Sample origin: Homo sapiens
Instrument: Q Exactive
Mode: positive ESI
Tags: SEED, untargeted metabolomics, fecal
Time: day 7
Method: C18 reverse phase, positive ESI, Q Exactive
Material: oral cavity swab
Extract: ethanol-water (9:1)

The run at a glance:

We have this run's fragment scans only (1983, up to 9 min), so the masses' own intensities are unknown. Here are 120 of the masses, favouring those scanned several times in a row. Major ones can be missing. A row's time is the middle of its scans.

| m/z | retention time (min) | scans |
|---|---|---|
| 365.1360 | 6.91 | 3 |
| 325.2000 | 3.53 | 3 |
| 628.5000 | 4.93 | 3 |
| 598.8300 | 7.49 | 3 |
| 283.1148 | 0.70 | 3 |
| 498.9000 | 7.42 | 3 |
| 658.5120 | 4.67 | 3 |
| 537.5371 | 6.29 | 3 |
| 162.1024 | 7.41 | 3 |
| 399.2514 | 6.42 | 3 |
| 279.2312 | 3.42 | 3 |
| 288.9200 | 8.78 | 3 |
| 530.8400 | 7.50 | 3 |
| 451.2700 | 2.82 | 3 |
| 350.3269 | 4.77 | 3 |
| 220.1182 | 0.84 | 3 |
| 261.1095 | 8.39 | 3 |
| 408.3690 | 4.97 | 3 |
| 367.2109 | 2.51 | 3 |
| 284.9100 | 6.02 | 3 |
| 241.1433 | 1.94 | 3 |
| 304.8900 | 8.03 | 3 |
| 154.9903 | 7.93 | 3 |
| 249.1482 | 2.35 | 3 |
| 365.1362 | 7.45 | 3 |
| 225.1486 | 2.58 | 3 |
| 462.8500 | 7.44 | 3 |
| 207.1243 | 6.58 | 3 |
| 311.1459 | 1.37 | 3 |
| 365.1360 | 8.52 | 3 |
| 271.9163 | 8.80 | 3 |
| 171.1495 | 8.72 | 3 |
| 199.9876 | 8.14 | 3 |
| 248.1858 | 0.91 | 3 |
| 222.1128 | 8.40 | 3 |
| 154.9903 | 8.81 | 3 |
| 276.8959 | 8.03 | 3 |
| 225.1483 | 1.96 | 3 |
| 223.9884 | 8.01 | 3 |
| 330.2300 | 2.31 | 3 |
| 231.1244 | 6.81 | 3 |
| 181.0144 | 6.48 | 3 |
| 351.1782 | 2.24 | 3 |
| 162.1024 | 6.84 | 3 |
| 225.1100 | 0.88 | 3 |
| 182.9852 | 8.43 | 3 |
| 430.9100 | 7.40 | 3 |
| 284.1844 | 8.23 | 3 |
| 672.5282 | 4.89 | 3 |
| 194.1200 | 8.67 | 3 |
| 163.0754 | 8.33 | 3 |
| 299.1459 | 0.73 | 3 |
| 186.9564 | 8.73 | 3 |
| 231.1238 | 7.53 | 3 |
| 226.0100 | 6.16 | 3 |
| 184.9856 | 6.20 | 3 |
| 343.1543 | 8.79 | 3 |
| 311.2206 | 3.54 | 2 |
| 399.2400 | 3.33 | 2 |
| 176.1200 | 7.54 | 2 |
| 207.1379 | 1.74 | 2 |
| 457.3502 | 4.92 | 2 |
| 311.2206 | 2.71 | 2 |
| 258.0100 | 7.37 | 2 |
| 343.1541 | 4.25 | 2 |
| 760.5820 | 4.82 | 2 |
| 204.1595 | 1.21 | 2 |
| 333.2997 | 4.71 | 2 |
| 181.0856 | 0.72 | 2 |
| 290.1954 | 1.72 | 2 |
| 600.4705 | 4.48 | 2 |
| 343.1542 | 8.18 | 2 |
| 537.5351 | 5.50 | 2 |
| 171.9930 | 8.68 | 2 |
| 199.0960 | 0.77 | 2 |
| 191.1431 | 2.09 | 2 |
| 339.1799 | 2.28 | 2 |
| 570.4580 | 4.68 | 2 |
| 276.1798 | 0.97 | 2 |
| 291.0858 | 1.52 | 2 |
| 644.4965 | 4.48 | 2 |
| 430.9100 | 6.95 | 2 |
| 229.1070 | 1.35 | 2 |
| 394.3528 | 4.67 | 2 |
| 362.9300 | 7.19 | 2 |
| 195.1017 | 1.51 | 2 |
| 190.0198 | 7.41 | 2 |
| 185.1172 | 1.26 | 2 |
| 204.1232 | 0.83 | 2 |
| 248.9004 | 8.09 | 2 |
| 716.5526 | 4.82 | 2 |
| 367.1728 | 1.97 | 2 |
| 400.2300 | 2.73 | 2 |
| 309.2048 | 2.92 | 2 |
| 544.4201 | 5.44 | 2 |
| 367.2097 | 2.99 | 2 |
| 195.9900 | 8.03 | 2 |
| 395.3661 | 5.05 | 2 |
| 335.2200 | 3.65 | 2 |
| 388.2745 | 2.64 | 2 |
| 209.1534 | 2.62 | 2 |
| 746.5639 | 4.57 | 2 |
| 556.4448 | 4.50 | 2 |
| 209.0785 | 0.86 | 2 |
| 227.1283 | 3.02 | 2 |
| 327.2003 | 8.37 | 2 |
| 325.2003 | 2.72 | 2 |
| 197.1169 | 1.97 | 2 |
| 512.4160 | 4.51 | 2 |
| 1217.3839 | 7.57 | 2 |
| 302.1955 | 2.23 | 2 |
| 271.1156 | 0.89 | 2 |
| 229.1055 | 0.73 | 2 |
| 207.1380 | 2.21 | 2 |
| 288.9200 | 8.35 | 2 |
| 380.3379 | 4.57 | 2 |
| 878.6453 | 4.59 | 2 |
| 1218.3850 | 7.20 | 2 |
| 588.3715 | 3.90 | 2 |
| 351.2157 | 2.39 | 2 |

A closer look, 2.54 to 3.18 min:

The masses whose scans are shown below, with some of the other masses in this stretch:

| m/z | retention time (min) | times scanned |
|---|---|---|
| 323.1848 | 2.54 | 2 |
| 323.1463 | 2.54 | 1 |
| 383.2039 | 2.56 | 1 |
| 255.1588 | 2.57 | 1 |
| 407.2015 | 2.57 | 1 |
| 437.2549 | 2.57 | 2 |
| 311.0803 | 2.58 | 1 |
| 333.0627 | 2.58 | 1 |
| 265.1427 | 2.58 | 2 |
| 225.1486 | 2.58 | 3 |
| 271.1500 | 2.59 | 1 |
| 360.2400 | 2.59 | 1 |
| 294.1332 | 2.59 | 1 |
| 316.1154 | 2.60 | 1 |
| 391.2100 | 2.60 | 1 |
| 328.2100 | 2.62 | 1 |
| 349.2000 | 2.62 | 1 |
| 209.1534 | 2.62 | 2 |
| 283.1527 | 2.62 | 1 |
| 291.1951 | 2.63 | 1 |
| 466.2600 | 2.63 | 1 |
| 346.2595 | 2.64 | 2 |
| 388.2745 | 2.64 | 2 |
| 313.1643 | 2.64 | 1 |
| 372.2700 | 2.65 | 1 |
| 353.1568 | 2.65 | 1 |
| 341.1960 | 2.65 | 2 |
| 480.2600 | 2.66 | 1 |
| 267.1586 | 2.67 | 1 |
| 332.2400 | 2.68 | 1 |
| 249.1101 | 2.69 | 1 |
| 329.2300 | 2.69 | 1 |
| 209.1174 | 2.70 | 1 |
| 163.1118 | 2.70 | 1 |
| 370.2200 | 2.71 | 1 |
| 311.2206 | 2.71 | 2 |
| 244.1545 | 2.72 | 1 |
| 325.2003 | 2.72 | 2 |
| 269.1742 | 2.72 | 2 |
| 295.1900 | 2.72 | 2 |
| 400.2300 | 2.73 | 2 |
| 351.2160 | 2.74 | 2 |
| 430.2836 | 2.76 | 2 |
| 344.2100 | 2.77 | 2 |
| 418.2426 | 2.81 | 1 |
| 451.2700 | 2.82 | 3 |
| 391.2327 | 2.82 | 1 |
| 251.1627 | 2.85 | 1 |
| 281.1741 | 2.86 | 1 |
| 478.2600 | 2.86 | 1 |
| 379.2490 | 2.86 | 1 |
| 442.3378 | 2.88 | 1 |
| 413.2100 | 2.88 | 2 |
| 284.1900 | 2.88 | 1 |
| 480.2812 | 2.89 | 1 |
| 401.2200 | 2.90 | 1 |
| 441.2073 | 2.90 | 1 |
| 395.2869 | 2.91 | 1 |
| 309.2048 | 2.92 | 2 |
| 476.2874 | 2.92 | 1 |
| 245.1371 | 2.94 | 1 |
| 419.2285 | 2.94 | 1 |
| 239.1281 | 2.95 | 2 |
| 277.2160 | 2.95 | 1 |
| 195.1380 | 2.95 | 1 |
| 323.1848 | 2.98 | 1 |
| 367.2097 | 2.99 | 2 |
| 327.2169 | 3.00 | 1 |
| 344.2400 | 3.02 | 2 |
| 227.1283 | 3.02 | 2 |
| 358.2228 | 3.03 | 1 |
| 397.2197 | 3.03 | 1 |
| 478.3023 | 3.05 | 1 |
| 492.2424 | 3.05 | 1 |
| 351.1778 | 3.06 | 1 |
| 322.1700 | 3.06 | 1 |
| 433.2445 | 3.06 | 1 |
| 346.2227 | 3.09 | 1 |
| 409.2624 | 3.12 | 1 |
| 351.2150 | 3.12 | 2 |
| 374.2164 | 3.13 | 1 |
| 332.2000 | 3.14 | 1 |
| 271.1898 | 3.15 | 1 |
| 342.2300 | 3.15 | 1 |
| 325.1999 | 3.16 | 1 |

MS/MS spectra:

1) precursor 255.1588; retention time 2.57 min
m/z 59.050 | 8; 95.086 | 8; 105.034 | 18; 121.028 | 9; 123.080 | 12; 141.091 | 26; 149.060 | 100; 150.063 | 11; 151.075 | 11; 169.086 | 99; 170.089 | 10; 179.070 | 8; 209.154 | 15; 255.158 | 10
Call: C14H23O4+; most likely C14H22O4 as [M+H]+. No structure assigned. Confidence 0.97.
Peaks: 255.158 = C14H23O4+ (precursor); 209.154 = C13H21O2+; 169.086 = C9H13O3+; 151.075 = C9H11O2+; 141.091 = C8H13O2+; 121.028 = C7H5O2+; 105.034 = C7H5O+; 95.086 = C7H11+; 59.050 = C3H7O+

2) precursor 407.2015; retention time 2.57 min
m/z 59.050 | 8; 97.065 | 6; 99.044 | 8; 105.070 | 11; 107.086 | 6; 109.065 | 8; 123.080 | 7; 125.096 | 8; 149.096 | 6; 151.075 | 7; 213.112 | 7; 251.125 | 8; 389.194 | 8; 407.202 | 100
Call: C20H32NaO7+; most likely C20H32O7 as [M+Na]+. No structure assigned. A better scan would help confirm this. Confidence 0.76.
Peaks: 407.202 = C20H32NaO7+ (precursor); 389.194 = C20H30NaO6+; 251.125 = C12H20NaO4+; 213.112 = C11H17O4+; 151.075 = C9H11O2+; 149.096 = C10H13O+; 109.065 = C7H9O+; 107.086 = C8H11+; 105.070 = C8H9+; 99.044 = C5H7O2+; 97.065 = C6H9O+; 59.050 = C3H7O+

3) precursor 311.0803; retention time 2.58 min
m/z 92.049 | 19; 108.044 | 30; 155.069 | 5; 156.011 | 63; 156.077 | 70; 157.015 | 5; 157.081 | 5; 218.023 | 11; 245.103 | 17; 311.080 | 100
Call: Level 2: Sulfadimethoxine | C12H14N4O4S | [M+H]+ | COc1cc(NS(=O)(=O)c2ccc(N)cc2)nc(OC)n1 The isomer Sulfadoxine (COc1ncnc(NS(=O)(=O)c2ccc(N)cc2)c1OC) fits about as well. Class: Benzenoids / Benzene and substituted derivatives.
Peaks: 311.080 = C12H15N4O4S+ (precursor); 245.103 = C12H13N4O2+; 218.023 = C6H8N3O4S+; 156.077 = C6H10N3O2+; 156.011 = C6H6NO2S+; 108.044 = C6H6NO+; 92.049 = C6H6N+

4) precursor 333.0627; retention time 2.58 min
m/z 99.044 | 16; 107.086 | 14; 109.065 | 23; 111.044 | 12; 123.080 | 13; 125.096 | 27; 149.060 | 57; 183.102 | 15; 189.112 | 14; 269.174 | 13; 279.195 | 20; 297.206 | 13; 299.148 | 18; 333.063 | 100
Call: Comes out with scan 3, and together they fit one molecule, C12H14N4O4S, as [M+H]+ there and [M+Na]+ here. [M+Na]+ of C12H14N4O4S; probably Sulfadimethoxine, COc1cc(NS(=O)(=O)c2ccc(N)cc2)nc(OC)n1 or a near isomer. Another ion of the same compound would help confirm this. Confidence 0.75.
Peaks: 333.063 = C12H14N4NaO4S+ (precursor); 183.102 = C11H14NNa+•; 149.060 = C9H9O2+; 111.044 = C6H7O2+; 109.065 = C7H9O+; 107.086 = C8H11+; 99.044 = C5H7O2+

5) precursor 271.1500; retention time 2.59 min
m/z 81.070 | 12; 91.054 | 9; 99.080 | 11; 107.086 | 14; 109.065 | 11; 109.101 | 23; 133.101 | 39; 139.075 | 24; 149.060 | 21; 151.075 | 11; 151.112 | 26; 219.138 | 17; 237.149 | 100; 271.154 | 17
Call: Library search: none. No confident formula. Fragments with one fitting formula: 133.101 C10H13+, 109.101 C8H13+, 107.086 C8H11+, 91.054 C7H7+, 81.070 C6H9+.

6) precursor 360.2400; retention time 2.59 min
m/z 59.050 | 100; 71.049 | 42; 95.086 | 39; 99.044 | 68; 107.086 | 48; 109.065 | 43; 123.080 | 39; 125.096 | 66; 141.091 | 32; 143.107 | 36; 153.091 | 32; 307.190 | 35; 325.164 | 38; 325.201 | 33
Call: C18H34NO6+; most likely C18H30O6 as [M+NH4]+. No structure assigned. Confidence 0.97.
Peaks: 325.201 = C18H29O5+; 307.190 = C18H27O4+; 153.091 = C9H13O2+; 143.107 = C8H15O2+; 141.091 = C8H13O2+; 109.065 = C7H9O+; 107.086 = C8H11+; 99.044 = C5H7O2+; 95.086 = C7H11+; 71.049 = C4H7O+; 59.050 = C3H7O+

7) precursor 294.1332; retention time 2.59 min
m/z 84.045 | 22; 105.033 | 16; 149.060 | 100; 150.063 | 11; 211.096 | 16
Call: C15H20NO5+; most likely C15H19NO5 as [M+H]+. No structure assigned. Confidence 0.92. Class: Benzene and substituted derivatives.
Peaks: 211.096 = C11H15O4+; 149.060 = C9H9O2+; 105.033 = C7H5O+; 84.045 = C4H6NO+

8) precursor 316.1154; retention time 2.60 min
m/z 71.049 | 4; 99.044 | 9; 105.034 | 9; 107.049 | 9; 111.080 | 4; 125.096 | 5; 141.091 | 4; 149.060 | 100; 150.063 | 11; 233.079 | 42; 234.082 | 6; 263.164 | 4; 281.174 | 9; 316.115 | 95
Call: Elutes with scan 7, and the two masses fit one molecule, C15H19NO5, as [M+H]+ there and [M+Na]+ here. That would make the ion C15H19NNaO5+.
Peaks: 316.115 = C15H19NNaO5+ (precursor); 233.079 = C11H14NaO4+; 149.060 = C9H9O2+; 141.091 = C8H13O2+; 111.080 = C7H11O+; 107.049 = C7H7O+; 105.034 = C7H5O+; 99.044 = C5H7O2+; 71.049 = C4H7O+

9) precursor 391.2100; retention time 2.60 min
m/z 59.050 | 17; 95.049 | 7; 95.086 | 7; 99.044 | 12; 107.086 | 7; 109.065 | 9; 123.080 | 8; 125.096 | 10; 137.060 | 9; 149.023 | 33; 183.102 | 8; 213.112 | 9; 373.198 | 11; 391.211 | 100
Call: C22H31O6+; most likely C22H30O6 as [M+H]+. No structure assigned. A better scan would help confirm this. Confidence 0.71.
Peaks: 391.211 = C22H31O6+ (precursor); 213.112 = C11H17O4+; 183.102 = C10H15O3+; 149.023 = C8H5O3+; 137.060 = C8H9O2+; 109.065 = C7H9O+; 107.086 = C8H11+; 99.044 = C5H7O2+; 95.086 = C7H11+; 95.049 = C6H7O+; 59.050 = C3H7O+

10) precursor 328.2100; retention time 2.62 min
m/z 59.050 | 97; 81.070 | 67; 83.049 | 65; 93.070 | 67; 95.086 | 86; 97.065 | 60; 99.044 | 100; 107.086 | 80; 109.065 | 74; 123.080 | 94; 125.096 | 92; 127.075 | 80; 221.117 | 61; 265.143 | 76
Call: Tentative composition C17H30NO5+. A better scan would help confirm this. Confidence 0.77.
Peaks: 265.143 = C15H21O4+; 127.075 = C7H11O2+; 109.065 = C7H9O+; 107.086 = C8H11+; 99.044 = C5H7O2+; 97.065 = C6H9O+; 95.086 = C7H11+; 93.070 = C7H9+; 83.049 = C5H7O+; 81.070 = C6H9+; 59.050 = C3H7O+

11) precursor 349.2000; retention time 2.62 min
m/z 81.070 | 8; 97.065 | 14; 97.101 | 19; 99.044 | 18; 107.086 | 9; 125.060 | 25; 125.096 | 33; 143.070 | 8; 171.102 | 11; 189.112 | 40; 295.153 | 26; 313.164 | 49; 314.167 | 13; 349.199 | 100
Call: Tentative composition C20H29O5+. A better scan would help confirm this. Confidence 0.87.
Peaks: 349.199 = C20H29O5+ (precursor); 295.153 = C16H23O5+; 189.112 = C9H17O4+; 171.102 = C9H15O3+; 143.070 = C7H11O3+; 125.060 = C7H9O2+; 107.086 = C8H11+; 99.044 = C5H7O2+; 97.101 = C7H13+; 97.065 = C6H9O+; 81.070 = C6H9+

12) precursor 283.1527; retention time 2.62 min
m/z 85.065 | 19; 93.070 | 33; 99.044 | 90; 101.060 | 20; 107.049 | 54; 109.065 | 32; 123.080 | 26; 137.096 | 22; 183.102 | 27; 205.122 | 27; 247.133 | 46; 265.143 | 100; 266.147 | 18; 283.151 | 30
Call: The ion is C15H23O5+. Confidence 1.00.
Peaks: 283.151 = C15H23O5+ (precursor); 265.143 = C15H21O4+; 247.133 = C15H19O3+; 205.122 = C13H17O2+; 183.102 = C10H15O3+; 137.096 = C9H13O+; 109.065 = C7H9O+; 107.049 = C7H7O+; 101.060 = C5H9O2+; 99.044 = C5H7O2+; 93.070 = C7H9+; 85.065 = C5H9O+

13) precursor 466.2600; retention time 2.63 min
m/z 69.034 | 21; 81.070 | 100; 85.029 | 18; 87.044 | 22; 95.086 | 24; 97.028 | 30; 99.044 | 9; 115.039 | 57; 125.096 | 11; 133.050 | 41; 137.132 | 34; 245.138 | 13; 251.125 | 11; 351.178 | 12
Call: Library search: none. No confident formula. Fragments with one fitting formula: 137.132 C10H17+, 115.039 C5H7O3+, 95.086 C7H11+, 87.044 C4H7O2+, 85.029 C4H5O2+, 81.070 C6H9+, 69.034 C4H5O+.

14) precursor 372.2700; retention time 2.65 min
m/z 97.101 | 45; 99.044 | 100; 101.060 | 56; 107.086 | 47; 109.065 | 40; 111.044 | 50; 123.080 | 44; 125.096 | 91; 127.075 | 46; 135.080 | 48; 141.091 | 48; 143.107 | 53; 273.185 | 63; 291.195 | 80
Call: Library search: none. No confident formula. Fragments with one fitting formula: 107.086 C8H11+, 97.101 C7H13+.

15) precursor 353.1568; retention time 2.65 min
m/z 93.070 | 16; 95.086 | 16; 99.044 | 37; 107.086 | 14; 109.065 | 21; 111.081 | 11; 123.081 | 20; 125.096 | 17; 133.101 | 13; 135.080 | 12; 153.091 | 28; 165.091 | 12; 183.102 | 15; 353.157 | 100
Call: Tentative composition C16H26NaO7+.
Peaks: 353.157 = C16H26NaO7+ (precursor); 183.102 = C10H15O3+; 165.091 = C10H13O2+; 153.091 = C9H13O2+; 135.080 = C9H11O+; 133.101 = C10H13+; 111.081 = C7H11O+; 109.065 = C7H9O+; 107.086 = C8H11+; 99.044 = C5H7O2+; 95.086 = C7H11+; 93.070 = C7H9+

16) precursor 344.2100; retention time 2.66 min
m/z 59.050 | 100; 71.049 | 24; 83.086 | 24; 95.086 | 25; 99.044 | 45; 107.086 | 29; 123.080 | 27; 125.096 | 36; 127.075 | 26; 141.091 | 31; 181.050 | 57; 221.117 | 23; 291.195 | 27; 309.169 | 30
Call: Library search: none. No confident formula. Fragments with one fitting formula: 107.086 C8H11+, 95.086 C7H11+, 83.086 C6H11+, 71.049 C4H7O+, 59.050 C3H7O+.

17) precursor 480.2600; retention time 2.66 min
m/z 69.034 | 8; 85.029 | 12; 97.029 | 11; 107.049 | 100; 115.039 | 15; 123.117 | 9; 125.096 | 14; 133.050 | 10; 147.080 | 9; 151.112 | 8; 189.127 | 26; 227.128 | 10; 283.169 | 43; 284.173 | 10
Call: [M+NH4]+ of C25H34O8; probably OCC1OC(OC(CCCCc2ccc(O)cc2)CCc2ccc(O)cc2)C(O)C(O)C1O or a near isomer. Confidence 0.75. Class: Diarylheptanoids.
Peaks: 283.169 = C19H23O2+; 227.128 = C12H19O4+; 189.127 = C13H17O+; 151.112 = C10H15O+; 147.080 = C10H11O+; 133.050 = C5H9O4+; 123.117 = C9H15+; 115.039 = C5H7O3+; 107.049 = C7H7O+; 97.029 = C5H5O2+; 85.029 = C4H5O2+; 69.034 = C4H5O+

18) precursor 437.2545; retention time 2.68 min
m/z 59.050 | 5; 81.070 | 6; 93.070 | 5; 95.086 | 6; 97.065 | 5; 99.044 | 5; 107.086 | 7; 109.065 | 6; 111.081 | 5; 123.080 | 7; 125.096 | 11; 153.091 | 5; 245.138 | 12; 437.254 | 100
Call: Tentative composition C24H38NO4S+. What was isolated is the M+1 isotope of that ion. Confidence 0.81.

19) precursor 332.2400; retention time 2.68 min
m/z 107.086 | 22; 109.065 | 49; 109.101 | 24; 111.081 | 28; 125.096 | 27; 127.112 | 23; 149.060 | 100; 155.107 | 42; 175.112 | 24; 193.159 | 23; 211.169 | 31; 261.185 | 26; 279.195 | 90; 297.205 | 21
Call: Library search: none. No confident formula. Fragments with one fitting formula: 109.101 C8H13+, 107.086 C8H11+.

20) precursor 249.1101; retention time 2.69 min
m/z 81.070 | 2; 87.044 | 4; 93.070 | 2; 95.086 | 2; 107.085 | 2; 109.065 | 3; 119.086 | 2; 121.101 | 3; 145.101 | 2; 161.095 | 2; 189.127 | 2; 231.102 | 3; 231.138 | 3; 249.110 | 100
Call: C12H18NaO4+; most likely C12H18O4 as [M+Na]+. No structure assigned. Confidence 0.85.
Peaks: 249.110 = C12H18NaO4+ (precursor); 161.095 = C11H13O+; 145.101 = C11H13+; 119.086 = C9H11+; 109.065 = C7H9O+; 107.085 = C8H11+; 95.086 = C7H11+; 93.070 = C7H9+; 87.044 = C4H7O2+; 81.070 = C6H9+

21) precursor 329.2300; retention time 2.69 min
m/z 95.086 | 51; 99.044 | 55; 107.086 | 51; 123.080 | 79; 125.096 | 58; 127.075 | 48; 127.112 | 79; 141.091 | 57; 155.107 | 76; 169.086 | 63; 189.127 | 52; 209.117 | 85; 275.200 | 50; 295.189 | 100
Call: C18H33O5+; most likely C18H32O5 as [M+H]+. No structure assigned. Confidence 0.82.
Peaks: 295.189 = C17H27O4+; 275.200 = C18H27O2+; 169.086 = C9H13O3+; 155.107 = C9H15O2+; 141.091 = C8H13O2+; 127.112 = C8H15O+; 127.075 = C7H11O2+; 107.086 = C8H11+; 99.044 = C5H7O2+; 95.086 = C7H11+

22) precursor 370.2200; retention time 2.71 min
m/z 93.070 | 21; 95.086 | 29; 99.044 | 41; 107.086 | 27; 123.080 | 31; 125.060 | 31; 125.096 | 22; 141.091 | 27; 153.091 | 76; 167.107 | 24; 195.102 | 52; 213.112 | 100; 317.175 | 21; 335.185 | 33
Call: Tentative composition C19H32NO6+. A better scan would help confirm this. Confidence 0.79.
Peaks: 335.185 = C19H27O5+; 317.175 = C19H25O4+; 213.112 = C11H17O4+; 195.102 = C11H15O3+; 167.107 = C10H15O2+; 153.091 = C9H13O2+; 141.091 = C8H13O2+; 125.060 = C7H9O2+; 107.086 = C8H11+; 99.044 = C5H7O2+; 95.086 = C7H11+; 93.070 = C7H9+

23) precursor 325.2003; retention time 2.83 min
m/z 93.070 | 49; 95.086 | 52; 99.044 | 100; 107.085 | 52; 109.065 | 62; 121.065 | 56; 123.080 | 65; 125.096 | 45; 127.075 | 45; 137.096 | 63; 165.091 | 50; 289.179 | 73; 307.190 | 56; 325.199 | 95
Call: The ion is C18H29O5+. Confidence 1.00.
Peaks: 325.199 = C18H29O5+ (precursor); 307.190 = C18H27O4+; 289.179 = C18H25O3+; 165.091 = C10H13O2+; 137.096 = C9H13O+; 127.075 = C7H11O2+; 121.065 = C8H9O+; 109.065 = C7H9O+; 107.085 = C8H11+; 99.044 = C5H7O2+; 95.086 = C7H11+; 93.070 = C7H9+

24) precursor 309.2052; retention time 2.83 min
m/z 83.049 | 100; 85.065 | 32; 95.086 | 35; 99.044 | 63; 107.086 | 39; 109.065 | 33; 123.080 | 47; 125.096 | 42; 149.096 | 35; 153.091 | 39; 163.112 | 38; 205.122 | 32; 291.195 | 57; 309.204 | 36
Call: The ion is C18H29O4+. Confidence 0.99.
Peaks: 309.204 = C18H29O4+ (precursor); 291.195 = C18H27O3+; 205.122 = C13H17O2+; 163.112 = C11H15O+; 153.091 = C9H13O2+; 149.096 = C10H13O+; 109.065 = C7H9O+; 107.086 = C8H11+; 99.044 = C5H7O2+; 95.086 = C7H11+; 85.065 = C5H9O+; 83.049 = C5H7O+

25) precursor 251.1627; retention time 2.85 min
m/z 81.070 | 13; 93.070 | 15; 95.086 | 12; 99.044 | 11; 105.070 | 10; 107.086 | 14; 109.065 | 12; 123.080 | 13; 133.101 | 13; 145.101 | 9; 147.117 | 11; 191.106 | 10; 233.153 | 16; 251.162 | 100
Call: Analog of 1-methyl-4-(6-methylhept-5-en-2-yl)-2,3-dioxabicyclo[2.2.2]oct-5-ene (CC(C)=CCCC(C)C12C=CC(C)(CC1)OO2); mass difference +13.9793, +O -H2. Ion C15H23O3+, neutral C15H22O3. Treat the relationship as a lead only.
Peaks: 251.162 = C15H23O3+ (precursor); 233.153 = C15H21O2+; 147.117 = C11H15+; 145.101 = C11H13+; 133.101 = C10H13+; 109.065 = C7H9O+; 107.086 = C8H11+; 105.070 = C8H9+; 99.044 = C5H7O2+; 95.086 = C7H11+; 93.070 = C7H9+; 81.070 = C6H9+

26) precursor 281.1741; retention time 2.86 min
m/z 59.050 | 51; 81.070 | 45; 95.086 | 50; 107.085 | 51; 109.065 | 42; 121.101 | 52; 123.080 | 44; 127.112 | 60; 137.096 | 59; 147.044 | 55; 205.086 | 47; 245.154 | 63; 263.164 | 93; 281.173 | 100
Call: The ion is C16H25O4+. Confidence 1.00.
Peaks: 281.173 = C16H25O4+ (precursor); 263.164 = C16H23O3+; 245.154 = C16H21O2+; 147.044 = C9H7O2+; 137.096 = C9H13O+; 127.112 = C8H15O+; 109.065 = C7H9O+; 107.085 = C8H11+; 95.086 = C7H11+; 81.070 = C6H9+; 59.050 = C3H7O+

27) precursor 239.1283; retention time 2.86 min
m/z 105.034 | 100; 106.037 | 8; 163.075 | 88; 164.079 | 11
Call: C13H19O4+; most likely C13H18O4 as [M+H]+. No structure assigned. Confidence 0.97. Class: Benzene and substituted derivatives.
Peaks: 163.075 = C10H11O2+; 105.034 = C7H5O+

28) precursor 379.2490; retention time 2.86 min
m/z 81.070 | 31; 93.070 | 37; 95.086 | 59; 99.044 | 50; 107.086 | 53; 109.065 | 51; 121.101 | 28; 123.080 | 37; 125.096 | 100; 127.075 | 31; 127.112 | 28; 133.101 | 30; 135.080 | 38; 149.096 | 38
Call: The ion is C22H35O5+. Confidence 0.93.
Peaks: 149.096 = C10H13O+; 135.080 = C9H11O+; 133.101 = C10H13+; 127.112 = C8H15O+; 127.075 = C7H11O2+; 109.065 = C7H9O+; 107.086 = C8H11+; 99.044 = C5H7O2+; 95.086 = C7H11+; 93.070 = C7H9+; 81.070 = C6H9+

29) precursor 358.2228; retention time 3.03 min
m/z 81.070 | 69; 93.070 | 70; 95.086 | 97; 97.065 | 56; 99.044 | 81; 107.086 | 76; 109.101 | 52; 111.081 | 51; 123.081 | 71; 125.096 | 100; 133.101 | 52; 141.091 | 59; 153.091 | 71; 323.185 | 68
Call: C18H32NO6+; most likely C18H28O6 as [M+NH4]+. No structure assigned. Confidence 0.96.
Peaks: 323.185 = C18H27O5+; 153.091 = C9H13O2+; 141.091 = C8H13O2+; 133.101 = C10H13+; 111.081 = C7H11O+; 109.101 = C8H13+; 107.086 = C8H11+; 99.044 = C5H7O2+; 97.065 = C6H9O+; 95.086 = C7H11+; 93.070 = C7H9+; 81.070 = C6H9+

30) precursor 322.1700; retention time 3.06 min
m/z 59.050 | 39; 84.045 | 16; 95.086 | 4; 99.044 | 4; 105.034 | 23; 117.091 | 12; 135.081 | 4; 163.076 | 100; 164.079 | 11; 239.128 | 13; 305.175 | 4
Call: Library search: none. No confident formula. Fragments with one fitting formula: 84.045 C4H6NO+, 59.050 C3H7O+. Possible markers: 84.045 (glutamate or glutamine fragment).

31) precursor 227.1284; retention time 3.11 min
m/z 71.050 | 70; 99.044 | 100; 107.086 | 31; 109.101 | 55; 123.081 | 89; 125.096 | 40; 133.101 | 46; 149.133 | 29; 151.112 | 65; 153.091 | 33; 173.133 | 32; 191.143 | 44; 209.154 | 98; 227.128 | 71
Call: The ion is C12H19O4+. Possibly formed in the source. Confidence 0.98.
Peaks: 227.128 = C12H19O4+ (precursor); 153.091 = C9H13O2+; 151.112 = C10H15O+; 149.133 = C11H17+; 133.101 = C10H13+; 109.101 = C8H13+; 107.086 = C8H11+; 99.044 = C5H7O2+; 71.050 = C4H7O+

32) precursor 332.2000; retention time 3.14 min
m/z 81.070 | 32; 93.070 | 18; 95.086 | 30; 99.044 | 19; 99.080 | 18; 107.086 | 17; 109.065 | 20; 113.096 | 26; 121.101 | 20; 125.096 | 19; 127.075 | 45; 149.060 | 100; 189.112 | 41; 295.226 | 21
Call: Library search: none. No confident formula. Fragments with one fitting formula: 107.086 C8H11+, 95.086 C7H11+, 93.070 C7H9+, 81.070 C6H9+.

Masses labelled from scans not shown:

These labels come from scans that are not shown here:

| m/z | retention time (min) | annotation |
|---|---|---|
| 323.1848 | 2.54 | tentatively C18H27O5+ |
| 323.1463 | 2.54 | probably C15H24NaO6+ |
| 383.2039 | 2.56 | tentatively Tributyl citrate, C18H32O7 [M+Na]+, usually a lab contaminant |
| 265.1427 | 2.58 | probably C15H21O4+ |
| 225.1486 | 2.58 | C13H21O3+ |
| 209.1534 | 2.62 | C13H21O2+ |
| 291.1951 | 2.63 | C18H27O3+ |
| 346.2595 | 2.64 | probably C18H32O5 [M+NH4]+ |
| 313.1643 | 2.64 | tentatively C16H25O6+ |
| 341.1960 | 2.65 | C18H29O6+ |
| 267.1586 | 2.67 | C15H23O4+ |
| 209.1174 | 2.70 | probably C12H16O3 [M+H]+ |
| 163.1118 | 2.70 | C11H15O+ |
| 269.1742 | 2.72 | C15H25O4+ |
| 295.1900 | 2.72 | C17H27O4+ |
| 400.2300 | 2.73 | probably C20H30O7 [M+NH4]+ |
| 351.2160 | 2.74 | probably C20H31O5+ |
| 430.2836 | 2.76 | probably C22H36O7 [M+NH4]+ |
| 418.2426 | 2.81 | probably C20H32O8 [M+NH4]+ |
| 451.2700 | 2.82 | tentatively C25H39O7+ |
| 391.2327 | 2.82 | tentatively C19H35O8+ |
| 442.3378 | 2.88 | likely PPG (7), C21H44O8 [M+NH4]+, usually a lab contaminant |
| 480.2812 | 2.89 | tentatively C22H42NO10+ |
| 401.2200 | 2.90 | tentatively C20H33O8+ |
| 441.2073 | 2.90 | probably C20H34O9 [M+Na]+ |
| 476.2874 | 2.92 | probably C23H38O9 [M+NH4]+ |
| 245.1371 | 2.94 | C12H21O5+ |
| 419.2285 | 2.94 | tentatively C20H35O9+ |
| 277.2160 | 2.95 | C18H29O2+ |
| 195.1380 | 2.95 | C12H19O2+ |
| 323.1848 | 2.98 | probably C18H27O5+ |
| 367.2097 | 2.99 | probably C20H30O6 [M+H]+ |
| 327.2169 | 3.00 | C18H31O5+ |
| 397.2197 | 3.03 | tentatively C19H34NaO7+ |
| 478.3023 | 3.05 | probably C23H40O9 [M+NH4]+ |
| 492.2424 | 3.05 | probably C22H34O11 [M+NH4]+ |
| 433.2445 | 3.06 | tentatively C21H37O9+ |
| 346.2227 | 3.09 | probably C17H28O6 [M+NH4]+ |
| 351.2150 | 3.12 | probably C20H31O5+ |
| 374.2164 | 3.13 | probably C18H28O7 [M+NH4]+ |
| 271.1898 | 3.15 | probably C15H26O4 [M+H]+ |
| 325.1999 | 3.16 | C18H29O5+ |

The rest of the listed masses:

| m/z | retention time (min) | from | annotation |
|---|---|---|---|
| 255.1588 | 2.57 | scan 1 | probably C14H22O4 [M+H]+ |
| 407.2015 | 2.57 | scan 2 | probably C20H32O7 [M+Na]+ |
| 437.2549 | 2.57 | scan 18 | perhaps an isotope peak of C24H38NO4S+ |
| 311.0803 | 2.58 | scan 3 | putatively Sulfadimethoxine or an isomer, C12H14N4O4S [M+H]+, often an added standard |
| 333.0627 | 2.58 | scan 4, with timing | probably [M+Na]+ of the molecule that gives 311.0803 (putatively Sulfadimethoxine or an isomer), often an added standard |
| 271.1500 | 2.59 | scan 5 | no label |
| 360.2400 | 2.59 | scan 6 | probably C18H30O6 [M+NH4]+ |
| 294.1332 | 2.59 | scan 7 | probably C15H19NO5 [M+H]+ |
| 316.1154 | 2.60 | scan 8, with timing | probably [M+Na]+ of the molecule that gives 294.1332 (C15H19NO5) |
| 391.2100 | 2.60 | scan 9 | probably C22H30O6 [M+H]+ |
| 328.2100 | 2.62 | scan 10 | tentatively C17H30NO5+ |
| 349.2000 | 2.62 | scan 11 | tentatively C20H29O5+ |
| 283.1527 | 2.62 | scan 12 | C15H23O5+ |
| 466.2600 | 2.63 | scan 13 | no label |
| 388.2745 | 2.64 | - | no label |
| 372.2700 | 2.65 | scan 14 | no label |
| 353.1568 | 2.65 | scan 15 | tentatively C16H26NaO7+ |
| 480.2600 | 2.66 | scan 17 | likely OCC1OC(OC(CCCCc2ccc(O)cc2)CCc2ccc(O)cc2)C(O)C(O)C1O or an isomer, C25H34O8 [M+NH4]+ |
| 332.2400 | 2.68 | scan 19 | no label |
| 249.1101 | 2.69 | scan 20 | probably C12H18O4 [M+Na]+ |
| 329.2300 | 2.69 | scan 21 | probably C18H32O5 [M+H]+ |
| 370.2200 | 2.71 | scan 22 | tentatively C19H32NO6+ |
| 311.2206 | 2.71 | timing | probably [M+H-H2O]+ of the molecule that gives 329.2300 (C18H32O5) |
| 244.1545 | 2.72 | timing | probably [M+NH4]+ of the molecule that gives 249.1101 (C12H18O4) |
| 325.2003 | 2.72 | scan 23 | C18H29O5+ |
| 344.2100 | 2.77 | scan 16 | no label |
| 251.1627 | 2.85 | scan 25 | C15H23O3+ |
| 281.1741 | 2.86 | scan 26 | C16H25O4+ |
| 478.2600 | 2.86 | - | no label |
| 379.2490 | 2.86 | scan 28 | C22H35O5+ |
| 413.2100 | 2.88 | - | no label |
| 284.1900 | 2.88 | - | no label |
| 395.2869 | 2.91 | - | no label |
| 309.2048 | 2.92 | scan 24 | C18H29O4+ |
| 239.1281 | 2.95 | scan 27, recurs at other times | probably C13H18O4 [M+H]+ (perhaps background, or a peak's tail) |
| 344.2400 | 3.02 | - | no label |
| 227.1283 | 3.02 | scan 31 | C12H19O4+ |
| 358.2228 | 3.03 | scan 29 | probably C18H28O6 [M+NH4]+ |
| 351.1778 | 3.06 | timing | probably [M+Na]+ of the molecule that gives 346.2227 (C17H28O6) |
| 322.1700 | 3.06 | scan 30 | no label |
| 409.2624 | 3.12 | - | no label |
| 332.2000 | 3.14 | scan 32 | no label |
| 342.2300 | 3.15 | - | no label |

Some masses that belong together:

- At 2.58 min, 2 masses probably come from one molecule, putatively Sulfadimethoxine or an isomer (C12H14N4O4S), often an added standard: 311.0803 [M+H]+ and 333.0627 [M+Na]+.
- At 2.59 min, 2 masses probably come from one molecule, C15H19NO5: 294.1332 [M+H]+ and 316.1154 [M+Na]+.
- At 2.69 min, 2 masses probably come from one molecule, C12H18O4: 249.1101 [M+Na]+ and 244.1545 [M+NH4]+.
- At 2.69 min, 2 masses probably come from one molecule, C18H32O5: 329.2300 [M+H]+ and 311.2206 [M+H-H2O]+.
- At 3.09 min, 2 masses probably come from one molecule, C17H28O6: 346.2227 [M+NH4]+ and 351.1778 [M+Na]+.